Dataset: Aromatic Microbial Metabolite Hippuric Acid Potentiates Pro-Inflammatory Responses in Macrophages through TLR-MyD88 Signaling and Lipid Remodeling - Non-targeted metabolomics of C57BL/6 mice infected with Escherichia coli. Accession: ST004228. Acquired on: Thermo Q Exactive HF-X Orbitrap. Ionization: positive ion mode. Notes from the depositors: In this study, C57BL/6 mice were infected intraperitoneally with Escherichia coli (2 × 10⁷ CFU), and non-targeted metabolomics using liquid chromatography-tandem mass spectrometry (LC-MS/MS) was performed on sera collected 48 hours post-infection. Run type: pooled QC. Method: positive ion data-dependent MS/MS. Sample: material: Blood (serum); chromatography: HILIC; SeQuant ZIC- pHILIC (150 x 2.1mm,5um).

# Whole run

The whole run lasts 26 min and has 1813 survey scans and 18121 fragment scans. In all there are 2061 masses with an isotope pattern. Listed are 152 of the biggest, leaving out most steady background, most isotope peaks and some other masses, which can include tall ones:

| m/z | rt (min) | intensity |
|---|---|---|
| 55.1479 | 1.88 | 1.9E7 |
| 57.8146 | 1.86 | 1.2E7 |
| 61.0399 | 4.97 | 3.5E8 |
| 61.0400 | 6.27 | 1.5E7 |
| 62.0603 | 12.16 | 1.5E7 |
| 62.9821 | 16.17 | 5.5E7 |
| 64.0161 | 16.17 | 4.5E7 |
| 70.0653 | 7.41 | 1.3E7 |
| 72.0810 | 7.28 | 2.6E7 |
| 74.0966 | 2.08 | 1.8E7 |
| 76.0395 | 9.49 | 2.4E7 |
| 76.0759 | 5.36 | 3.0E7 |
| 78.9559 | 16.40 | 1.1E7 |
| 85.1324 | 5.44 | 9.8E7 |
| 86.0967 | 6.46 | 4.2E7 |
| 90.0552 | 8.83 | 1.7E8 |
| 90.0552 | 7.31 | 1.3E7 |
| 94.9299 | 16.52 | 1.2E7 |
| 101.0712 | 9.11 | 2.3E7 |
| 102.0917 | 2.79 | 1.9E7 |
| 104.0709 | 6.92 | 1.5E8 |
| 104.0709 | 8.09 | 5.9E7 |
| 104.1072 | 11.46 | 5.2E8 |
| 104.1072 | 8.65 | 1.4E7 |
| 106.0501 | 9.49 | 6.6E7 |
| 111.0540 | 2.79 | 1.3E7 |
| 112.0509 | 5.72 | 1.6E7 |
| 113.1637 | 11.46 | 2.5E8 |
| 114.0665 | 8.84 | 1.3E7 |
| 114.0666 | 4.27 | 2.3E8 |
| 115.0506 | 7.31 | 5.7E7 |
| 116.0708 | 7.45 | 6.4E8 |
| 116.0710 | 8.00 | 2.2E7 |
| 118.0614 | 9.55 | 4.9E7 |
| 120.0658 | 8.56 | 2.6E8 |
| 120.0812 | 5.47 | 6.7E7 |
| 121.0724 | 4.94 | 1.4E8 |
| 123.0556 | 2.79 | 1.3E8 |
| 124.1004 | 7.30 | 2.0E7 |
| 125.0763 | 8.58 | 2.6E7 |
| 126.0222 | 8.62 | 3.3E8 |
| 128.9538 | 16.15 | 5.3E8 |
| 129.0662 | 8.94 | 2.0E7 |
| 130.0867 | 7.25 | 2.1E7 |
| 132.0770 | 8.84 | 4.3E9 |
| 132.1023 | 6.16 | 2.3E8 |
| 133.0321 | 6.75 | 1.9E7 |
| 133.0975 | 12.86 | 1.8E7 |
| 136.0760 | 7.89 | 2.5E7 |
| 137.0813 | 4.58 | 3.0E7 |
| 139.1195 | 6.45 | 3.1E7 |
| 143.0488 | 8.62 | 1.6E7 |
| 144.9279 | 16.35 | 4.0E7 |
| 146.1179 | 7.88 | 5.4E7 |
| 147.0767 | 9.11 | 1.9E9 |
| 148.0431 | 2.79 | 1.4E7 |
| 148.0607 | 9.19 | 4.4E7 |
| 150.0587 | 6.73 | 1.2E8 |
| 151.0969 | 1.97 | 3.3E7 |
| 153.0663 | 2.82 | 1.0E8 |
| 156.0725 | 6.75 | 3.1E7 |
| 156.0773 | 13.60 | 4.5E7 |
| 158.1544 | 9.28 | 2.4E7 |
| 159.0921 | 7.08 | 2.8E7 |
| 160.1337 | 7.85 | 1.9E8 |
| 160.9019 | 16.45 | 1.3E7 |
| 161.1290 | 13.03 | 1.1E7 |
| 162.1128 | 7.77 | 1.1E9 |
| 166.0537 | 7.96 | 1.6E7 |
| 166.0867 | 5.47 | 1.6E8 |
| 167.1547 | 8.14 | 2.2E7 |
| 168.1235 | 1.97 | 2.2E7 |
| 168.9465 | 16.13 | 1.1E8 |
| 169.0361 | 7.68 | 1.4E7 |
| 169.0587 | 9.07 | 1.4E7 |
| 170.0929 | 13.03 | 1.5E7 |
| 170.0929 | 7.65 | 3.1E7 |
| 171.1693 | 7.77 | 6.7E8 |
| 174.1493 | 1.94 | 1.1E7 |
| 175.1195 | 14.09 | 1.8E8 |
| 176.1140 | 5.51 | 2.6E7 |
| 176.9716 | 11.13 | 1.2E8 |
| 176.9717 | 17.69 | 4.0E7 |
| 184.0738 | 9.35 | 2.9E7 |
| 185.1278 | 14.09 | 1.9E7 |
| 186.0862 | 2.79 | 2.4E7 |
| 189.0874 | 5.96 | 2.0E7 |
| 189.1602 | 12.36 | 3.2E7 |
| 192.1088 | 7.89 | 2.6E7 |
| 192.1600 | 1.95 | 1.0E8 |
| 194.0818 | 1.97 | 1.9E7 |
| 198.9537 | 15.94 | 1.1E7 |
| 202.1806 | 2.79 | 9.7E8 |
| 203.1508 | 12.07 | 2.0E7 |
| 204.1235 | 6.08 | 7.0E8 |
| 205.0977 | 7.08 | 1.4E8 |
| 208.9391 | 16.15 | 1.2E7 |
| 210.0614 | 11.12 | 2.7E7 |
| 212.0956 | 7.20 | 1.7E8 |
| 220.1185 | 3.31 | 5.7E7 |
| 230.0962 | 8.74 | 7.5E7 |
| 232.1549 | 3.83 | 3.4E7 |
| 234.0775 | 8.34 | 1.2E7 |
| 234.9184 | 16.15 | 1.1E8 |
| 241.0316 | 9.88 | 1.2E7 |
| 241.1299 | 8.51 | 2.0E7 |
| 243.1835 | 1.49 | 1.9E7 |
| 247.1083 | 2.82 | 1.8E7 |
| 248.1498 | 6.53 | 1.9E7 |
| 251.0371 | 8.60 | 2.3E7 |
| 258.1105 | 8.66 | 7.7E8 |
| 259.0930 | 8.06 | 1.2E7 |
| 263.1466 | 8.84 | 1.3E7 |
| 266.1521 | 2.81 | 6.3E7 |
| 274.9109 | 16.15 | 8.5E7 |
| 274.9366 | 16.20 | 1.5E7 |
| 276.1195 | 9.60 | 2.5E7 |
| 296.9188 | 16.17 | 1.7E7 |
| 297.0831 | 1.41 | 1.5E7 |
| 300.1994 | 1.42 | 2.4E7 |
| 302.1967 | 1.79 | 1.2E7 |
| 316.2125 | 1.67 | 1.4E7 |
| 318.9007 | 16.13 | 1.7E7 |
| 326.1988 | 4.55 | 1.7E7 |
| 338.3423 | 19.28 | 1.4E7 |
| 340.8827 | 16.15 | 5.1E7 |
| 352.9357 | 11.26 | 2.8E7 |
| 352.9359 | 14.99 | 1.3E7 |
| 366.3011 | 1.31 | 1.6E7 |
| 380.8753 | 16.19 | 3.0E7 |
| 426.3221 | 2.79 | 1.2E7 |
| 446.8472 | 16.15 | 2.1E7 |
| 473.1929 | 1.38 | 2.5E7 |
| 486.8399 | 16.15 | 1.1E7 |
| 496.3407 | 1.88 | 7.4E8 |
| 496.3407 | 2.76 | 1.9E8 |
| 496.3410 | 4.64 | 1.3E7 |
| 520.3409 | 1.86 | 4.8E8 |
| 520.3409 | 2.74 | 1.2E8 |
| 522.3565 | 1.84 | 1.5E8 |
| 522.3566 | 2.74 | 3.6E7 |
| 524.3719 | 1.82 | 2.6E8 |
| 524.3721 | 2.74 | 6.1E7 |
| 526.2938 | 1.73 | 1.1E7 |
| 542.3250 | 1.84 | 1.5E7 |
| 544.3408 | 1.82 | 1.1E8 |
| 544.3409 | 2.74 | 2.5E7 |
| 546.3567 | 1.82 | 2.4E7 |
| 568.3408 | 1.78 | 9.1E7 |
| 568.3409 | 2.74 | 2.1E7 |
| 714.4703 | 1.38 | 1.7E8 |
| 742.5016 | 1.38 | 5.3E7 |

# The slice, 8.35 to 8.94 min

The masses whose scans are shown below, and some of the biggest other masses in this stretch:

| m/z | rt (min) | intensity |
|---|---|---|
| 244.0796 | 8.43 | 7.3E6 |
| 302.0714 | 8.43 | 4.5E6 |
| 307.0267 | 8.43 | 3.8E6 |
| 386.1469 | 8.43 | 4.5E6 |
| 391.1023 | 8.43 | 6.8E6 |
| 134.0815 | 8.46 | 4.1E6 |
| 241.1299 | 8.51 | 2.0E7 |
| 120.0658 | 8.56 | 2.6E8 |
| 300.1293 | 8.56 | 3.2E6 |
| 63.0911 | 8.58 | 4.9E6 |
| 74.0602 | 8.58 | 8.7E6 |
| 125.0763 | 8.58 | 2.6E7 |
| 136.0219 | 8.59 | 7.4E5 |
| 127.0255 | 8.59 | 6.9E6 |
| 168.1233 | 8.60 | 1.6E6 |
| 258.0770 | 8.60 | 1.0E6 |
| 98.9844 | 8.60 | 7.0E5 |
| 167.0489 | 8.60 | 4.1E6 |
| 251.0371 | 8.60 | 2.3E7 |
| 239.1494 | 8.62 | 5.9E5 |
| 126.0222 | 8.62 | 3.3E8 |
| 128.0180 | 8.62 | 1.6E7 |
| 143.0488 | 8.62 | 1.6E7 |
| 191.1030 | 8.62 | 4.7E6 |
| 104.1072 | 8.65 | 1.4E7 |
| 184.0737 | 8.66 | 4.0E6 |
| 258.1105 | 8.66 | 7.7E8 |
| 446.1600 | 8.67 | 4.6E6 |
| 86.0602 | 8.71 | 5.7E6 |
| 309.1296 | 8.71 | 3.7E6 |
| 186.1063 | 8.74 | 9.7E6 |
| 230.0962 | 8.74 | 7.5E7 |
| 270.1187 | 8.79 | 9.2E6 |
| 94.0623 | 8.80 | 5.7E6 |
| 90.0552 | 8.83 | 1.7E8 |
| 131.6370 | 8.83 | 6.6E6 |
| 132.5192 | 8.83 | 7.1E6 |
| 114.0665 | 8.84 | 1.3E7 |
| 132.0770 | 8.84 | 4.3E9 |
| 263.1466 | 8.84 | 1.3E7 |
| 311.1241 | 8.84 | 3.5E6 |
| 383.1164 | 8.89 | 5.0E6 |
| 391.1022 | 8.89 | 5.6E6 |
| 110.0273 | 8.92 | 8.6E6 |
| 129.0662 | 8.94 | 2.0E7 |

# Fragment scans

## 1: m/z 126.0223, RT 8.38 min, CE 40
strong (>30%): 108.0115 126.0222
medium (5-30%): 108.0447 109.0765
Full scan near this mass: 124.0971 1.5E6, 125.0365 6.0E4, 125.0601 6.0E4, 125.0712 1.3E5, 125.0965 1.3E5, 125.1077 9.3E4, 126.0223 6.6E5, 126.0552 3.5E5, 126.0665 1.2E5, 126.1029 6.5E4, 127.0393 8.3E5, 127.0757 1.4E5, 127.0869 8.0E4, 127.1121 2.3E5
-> C2H7NO3S, seen as [M+H]+; assigned to Taurine, NCCS(=O)(=O)O. Likely class: Organic sulfonic acids and derivatives.
Candidates for C2H7NO3S [M+H]+, with the chance of each:
- Taurine, NCCS(=O)(=O)O 93%
- something else 7%
Assigned peaks:
- m/z 108.0115 C2H6NO2S+ loss of H2O
- m/z 126.0222 precursor

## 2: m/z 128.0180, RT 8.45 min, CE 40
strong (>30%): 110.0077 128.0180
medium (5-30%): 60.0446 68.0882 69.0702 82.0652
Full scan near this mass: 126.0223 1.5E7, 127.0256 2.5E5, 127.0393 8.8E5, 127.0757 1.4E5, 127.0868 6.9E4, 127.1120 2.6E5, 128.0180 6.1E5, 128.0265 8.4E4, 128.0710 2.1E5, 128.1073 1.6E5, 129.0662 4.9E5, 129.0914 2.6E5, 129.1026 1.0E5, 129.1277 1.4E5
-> Losses from the precursor: H2O to 110.0077.

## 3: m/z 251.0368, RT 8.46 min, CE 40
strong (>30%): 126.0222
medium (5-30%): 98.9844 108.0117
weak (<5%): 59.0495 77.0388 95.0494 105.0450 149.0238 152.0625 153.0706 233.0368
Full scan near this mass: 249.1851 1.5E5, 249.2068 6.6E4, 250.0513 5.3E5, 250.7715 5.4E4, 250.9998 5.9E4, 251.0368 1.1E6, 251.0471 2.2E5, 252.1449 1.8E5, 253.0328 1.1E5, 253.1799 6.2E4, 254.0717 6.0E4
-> Elutes with scan 1, and the two masses fit one molecule, C2H7NO3S, as [M+H]+ there and [2M+H]+ here. That would make the ion C4H15N2O6S2+.
Assigned peaks:
- m/z 108.0117 C2H6NO2S+
- m/z 126.0222 C2H8NO3S+

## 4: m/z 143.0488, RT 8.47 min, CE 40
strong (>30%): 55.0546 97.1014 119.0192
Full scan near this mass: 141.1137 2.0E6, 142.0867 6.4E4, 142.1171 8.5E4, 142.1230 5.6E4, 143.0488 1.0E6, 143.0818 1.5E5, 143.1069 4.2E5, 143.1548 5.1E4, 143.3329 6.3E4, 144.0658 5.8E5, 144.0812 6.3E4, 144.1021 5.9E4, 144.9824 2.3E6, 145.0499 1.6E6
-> Composition C2H11N2O3S+; not identified further. Another ion of the same compound would help confirm this.

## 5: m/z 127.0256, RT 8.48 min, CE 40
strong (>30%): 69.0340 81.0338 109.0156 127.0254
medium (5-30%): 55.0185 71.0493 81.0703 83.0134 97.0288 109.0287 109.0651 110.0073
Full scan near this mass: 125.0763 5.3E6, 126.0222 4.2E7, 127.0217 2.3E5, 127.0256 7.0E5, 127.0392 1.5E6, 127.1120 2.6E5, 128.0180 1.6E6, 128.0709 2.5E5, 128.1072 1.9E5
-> Composition C2H8NO3S+; not identified further. What was isolated is the M+1 isotope of that ion. The spectrum may be mixed.

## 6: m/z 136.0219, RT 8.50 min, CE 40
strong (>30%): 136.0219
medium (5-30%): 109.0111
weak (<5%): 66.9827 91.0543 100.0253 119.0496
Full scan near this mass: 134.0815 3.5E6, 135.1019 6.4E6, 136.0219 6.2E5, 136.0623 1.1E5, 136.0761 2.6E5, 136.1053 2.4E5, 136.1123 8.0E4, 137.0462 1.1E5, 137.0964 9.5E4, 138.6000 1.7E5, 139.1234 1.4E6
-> Composition C7H6NS+; not identified further.
Assigned peaks:
- m/z 109.0111 C6H5S+ loss of HCN
- m/z 136.0219 precursor

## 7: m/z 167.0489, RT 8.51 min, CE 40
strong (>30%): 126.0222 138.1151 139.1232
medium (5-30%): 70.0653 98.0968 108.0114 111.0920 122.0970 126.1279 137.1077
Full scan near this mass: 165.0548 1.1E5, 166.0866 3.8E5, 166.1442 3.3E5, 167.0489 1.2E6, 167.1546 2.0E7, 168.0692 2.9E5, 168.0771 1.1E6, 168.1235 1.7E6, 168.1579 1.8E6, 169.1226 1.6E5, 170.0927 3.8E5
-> Tentative composition C4H11N2O3S+. Another ion of the same compound would help confirm this. The spectrum may be mixed.

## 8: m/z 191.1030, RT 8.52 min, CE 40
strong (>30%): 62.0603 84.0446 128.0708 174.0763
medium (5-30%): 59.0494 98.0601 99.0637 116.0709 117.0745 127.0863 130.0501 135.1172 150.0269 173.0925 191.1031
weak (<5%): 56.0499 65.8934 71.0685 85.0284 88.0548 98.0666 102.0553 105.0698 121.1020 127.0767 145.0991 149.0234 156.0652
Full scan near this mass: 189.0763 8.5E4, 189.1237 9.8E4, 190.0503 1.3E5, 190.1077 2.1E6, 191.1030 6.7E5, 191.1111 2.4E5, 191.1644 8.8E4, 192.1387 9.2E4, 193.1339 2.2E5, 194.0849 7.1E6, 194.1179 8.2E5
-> [M+H]+ of C7H14N2O4; best candidate, uncertain: n5-(2-hydroxyethyl)-l-glutamine, NC(CCC(=O)NCCO)C(=O)O. Likely class: Carboxylic acids and derivatives.
Candidates for C7H14N2O4 [M+H]+, with the chance of each:
- n5-(2-hydroxyethyl)-l-glutamine, NC(CCC(=O)NCCO)C(=O)O 62%
- 2-amino-5-(2-aminoethoxy)-5-oxopentanoic acid, NCCOC(=O)CCC(N)C(=O)O 12%
- something else 26%
Assigned peaks:
- m/z 59.0494 C3H7O+
- m/z 62.0603 C2H8NO+
- m/z 84.0446 C4H6NO+
- m/z 98.0601 C5H8NO+ loss of C2H7NO3
- m/z 116.0709 C5H10NO2+ loss of C2H5NO2
- m/z 127.0863 C6H11N2O+ loss of CH2O2 + H2O
- m/z 128.0708 C6H10NO2+ loss of CH5NO2
- m/z 130.0501 C5H8NO3+ loss of C2H7NO
- m/z 173.0925 C7H13N2O3+ loss of H2O
- m/z 174.0763 C7H12NO4+ loss of NH3
- m/z 191.1031 precursor

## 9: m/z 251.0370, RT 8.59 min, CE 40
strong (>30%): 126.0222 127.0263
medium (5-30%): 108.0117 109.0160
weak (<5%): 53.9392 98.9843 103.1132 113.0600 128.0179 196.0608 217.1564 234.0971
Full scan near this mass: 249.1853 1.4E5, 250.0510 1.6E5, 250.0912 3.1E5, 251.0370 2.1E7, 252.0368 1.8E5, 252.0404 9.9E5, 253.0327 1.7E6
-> This mass peaks at the same time as that of scan 1, and the two masses fit one molecule, C2H7NO3S, as [M+H]+ there and [2M+H]+ here. So this ion is probably C4H15N2O6S2+.
Assigned peaks:
- m/z 108.0117 C2H6NO2S+
- m/z 126.0222 C2H8NO3S+

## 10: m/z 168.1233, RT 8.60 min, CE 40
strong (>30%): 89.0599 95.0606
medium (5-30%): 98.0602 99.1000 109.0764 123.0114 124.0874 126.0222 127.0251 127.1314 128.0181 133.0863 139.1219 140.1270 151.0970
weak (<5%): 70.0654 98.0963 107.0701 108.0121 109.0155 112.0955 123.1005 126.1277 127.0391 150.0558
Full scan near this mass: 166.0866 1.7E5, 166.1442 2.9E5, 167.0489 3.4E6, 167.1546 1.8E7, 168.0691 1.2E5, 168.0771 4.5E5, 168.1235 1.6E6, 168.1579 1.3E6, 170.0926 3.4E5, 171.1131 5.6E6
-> Composition C6H18NO4+; not identified further. The spectrum may be mixed.

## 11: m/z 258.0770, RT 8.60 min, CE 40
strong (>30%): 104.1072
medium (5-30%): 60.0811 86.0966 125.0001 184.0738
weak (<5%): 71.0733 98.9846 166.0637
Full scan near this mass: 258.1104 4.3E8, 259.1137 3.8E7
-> Small ions: 104.1072 C5H14NO+, 60.0811 C3H10N+. Possible markers: 104.1072 (choline). The spectrum may be mixed.

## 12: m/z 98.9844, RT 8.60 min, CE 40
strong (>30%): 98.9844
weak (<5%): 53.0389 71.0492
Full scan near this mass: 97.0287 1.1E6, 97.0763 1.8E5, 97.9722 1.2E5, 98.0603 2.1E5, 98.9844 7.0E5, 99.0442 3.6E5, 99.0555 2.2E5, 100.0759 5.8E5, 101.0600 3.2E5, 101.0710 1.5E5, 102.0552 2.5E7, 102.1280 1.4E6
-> Composition H4O4P+; not identified further. May be an in-source fragment.

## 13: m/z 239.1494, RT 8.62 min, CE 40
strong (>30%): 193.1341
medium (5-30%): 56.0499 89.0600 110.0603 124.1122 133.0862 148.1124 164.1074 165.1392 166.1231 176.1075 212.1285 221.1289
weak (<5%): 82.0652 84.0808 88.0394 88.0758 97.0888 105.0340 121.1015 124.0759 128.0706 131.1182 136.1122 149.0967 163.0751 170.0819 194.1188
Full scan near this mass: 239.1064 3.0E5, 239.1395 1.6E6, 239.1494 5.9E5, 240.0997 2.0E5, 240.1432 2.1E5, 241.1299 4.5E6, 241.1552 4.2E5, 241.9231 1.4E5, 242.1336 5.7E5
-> Tentative composition C10H23O6+. A better scan would help confirm this. Some main peaks are unassigned, so the spectrum may be mixed. The spectrum may be mixed.

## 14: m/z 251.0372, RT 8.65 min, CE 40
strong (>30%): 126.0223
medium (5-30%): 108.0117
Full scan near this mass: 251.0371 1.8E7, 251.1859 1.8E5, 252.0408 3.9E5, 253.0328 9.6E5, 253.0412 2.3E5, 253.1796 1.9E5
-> This mass peaks at the same time as that of scan 1, and the two masses fit one molecule, C2H7NO3S, as [M+H]+ there and [2M+H]+ here. So this ion is probably C4H15N2O6S2+.
Assigned peaks:
- m/z 108.0117 C2H6NO2S+
- m/z 126.0223 C2H8NO3S+

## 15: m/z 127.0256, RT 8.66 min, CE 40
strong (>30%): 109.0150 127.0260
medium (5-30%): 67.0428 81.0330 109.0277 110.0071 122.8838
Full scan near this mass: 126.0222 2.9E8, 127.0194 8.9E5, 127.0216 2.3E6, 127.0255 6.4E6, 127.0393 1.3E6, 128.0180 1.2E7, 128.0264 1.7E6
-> Composition C2H8NO3S+; not identified further. What was isolated is the M+1 isotope of that ion.

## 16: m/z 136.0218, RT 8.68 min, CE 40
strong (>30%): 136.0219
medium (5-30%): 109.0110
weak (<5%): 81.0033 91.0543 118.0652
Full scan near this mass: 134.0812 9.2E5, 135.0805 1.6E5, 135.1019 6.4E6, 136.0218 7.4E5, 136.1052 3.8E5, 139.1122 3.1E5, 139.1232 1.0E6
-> Composition C7H6NS+; not identified further.
Assigned peaks:
- m/z 109.0110 C6H5S+ loss of HCN
- m/z 136.0219 precursor

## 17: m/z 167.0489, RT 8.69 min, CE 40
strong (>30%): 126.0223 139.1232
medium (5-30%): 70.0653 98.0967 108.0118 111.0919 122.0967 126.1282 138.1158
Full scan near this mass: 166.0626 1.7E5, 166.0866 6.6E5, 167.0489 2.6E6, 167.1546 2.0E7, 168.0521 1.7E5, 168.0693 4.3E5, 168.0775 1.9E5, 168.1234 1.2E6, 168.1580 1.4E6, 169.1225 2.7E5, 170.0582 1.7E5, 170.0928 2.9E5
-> Composition C4H11N2O3S+; not identified further. Another ion of the same compound would help confirm this. The spectrum may be mixed.

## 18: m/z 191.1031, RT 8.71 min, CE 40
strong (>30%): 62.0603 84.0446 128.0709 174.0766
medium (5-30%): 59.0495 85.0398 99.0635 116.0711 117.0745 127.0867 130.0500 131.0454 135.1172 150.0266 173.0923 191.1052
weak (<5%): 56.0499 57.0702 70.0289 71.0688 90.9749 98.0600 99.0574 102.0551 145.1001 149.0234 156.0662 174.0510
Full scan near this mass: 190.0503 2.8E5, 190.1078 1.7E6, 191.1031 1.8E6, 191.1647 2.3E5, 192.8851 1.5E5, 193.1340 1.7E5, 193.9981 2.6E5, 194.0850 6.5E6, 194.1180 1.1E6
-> [M+H]+ of C7H14N2O4; best candidate, uncertain: n5-(2-hydroxyethyl)-l-glutamine, NC(CCC(=O)NCCO)C(=O)O. Likely class: Carboxylic acids and derivatives.
Candidates for C7H14N2O4 [M+H]+, with the chance of each:
- n5-(2-hydroxyethyl)-l-glutamine, NC(CCC(=O)NCCO)C(=O)O 62%
- 2-amino-5-(2-aminoethoxy)-5-oxopentanoic acid, NCCOC(=O)CCC(N)C(=O)O 12%
- something else 26%
Assigned peaks:
- m/z 59.0495 C3H7O+
- m/z 62.0603 C2H8NO+
- m/z 84.0446 C4H6NO+
- m/z 85.0398 C3H5N2O+
- m/z 98.0600 C5H8NO+ loss of C2H7NO3
- m/z 116.0711 C5H10NO2+ loss of C2H5NO2
- m/z 127.0867 C6H11N2O+ loss of CH2O2 + H2O
- m/z 128.0709 C6H10NO2+ loss of CH5NO2
- m/z 130.0500 C5H8NO3+ loss of C2H7NO
- m/z 131.0454 C4H7N2O3+ loss of C3H8O
- m/z 156.0662 C7H10NO3+ loss of H2O + NH3
- m/z 173.0923 C7H13N2O3+ loss of H2O
- m/z 174.0766 C7H12NO4+ loss of NH3
- m/z 191.1052 precursor

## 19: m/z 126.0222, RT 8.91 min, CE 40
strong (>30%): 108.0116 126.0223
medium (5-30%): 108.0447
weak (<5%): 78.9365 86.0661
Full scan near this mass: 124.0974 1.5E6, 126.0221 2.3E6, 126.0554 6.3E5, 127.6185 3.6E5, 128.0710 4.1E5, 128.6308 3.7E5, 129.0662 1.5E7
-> Likely Taurine, NCCS(=O)(=O)O (C2H7NO3S, [M+H]+). Likely class: Organic sulfonic acids and derivatives.
Candidates for C2H7NO3S [M+H]+, with the chance of each:
- Taurine, NCCS(=O)(=O)O 90%
- something else 10%
Assigned peaks:
- m/z 108.0116 C2H6NO2S+ loss of H2O
- m/z 126.0223 precursor

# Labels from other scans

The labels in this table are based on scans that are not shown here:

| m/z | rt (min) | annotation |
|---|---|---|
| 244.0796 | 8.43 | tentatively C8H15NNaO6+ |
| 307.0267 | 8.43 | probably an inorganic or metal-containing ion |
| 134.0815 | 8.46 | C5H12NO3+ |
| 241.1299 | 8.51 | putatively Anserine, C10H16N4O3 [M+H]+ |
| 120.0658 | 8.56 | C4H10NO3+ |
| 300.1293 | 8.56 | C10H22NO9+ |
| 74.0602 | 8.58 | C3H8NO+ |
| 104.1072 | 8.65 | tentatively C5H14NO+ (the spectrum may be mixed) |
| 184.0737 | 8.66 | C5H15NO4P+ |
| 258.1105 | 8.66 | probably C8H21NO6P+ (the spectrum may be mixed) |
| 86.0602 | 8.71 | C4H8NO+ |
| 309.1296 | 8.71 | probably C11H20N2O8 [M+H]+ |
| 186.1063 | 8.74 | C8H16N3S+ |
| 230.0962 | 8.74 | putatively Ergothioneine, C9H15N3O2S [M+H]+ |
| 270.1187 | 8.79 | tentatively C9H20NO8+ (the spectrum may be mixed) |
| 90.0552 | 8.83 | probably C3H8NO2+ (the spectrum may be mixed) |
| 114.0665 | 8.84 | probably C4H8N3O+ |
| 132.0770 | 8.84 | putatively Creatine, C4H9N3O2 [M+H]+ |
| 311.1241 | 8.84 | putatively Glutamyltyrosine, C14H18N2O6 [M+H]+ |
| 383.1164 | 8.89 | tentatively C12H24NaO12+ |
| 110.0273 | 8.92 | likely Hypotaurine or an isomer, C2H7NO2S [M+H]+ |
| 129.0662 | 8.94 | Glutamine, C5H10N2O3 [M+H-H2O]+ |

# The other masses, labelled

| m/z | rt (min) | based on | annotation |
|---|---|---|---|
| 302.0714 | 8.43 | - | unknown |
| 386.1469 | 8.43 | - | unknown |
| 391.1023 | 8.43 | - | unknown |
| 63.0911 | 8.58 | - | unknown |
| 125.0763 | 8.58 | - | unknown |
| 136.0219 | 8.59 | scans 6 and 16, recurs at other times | C7H6NS+ (perhaps background, or a peak's tail) |
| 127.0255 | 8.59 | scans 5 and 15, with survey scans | probably an isotope peak of 126.0222 |
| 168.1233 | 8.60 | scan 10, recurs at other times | probably C6H18NO4+ (the spectrum may be mixed) (perhaps background, or a peak's tail) |
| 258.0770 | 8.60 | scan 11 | unknown |
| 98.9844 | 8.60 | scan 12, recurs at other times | probably H4O4P+ (perhaps background, or a peak's tail) |
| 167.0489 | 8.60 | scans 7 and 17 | tentatively C4H11N2O3S+ (the spectrum may be mixed) |
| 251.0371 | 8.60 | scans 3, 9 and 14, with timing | probably [2M+H]+ of the molecule that gives 126.0222 (Taurine) |
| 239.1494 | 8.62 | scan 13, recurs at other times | tentatively C10H23O6+ (the spectrum may be mixed) (perhaps background, or a peak's tail) |
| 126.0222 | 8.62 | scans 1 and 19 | Taurine, C2H7NO3S [M+H]+ |
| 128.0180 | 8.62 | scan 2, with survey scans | probably an isotope peak of 126.0222 |
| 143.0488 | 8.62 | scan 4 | probably C2H11N2O3S+ |
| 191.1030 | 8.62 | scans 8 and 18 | tentatively n5-(2-hydroxyethyl)-l-glutamine, C7H14N2O4 [M+H]+ |
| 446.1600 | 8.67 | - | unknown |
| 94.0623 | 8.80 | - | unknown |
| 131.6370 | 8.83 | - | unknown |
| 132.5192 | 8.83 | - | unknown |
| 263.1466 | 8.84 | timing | probably [2M+H]+ of the molecule that gives 132.0770 (putatively Creatine) |
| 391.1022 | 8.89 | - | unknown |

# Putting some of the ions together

- At 8.62 min, 2 masses probably come from one molecule, Taurine (C2H7NO3S): 126.0222 [M+H]+ and 251.0371 [2M+H]+.
- At 8.84 min, 2 masses probably come from one molecule, putatively Creatine (C4H9N3O2): 132.0770 [M+H]+ and 263.1466 [2M+H]+.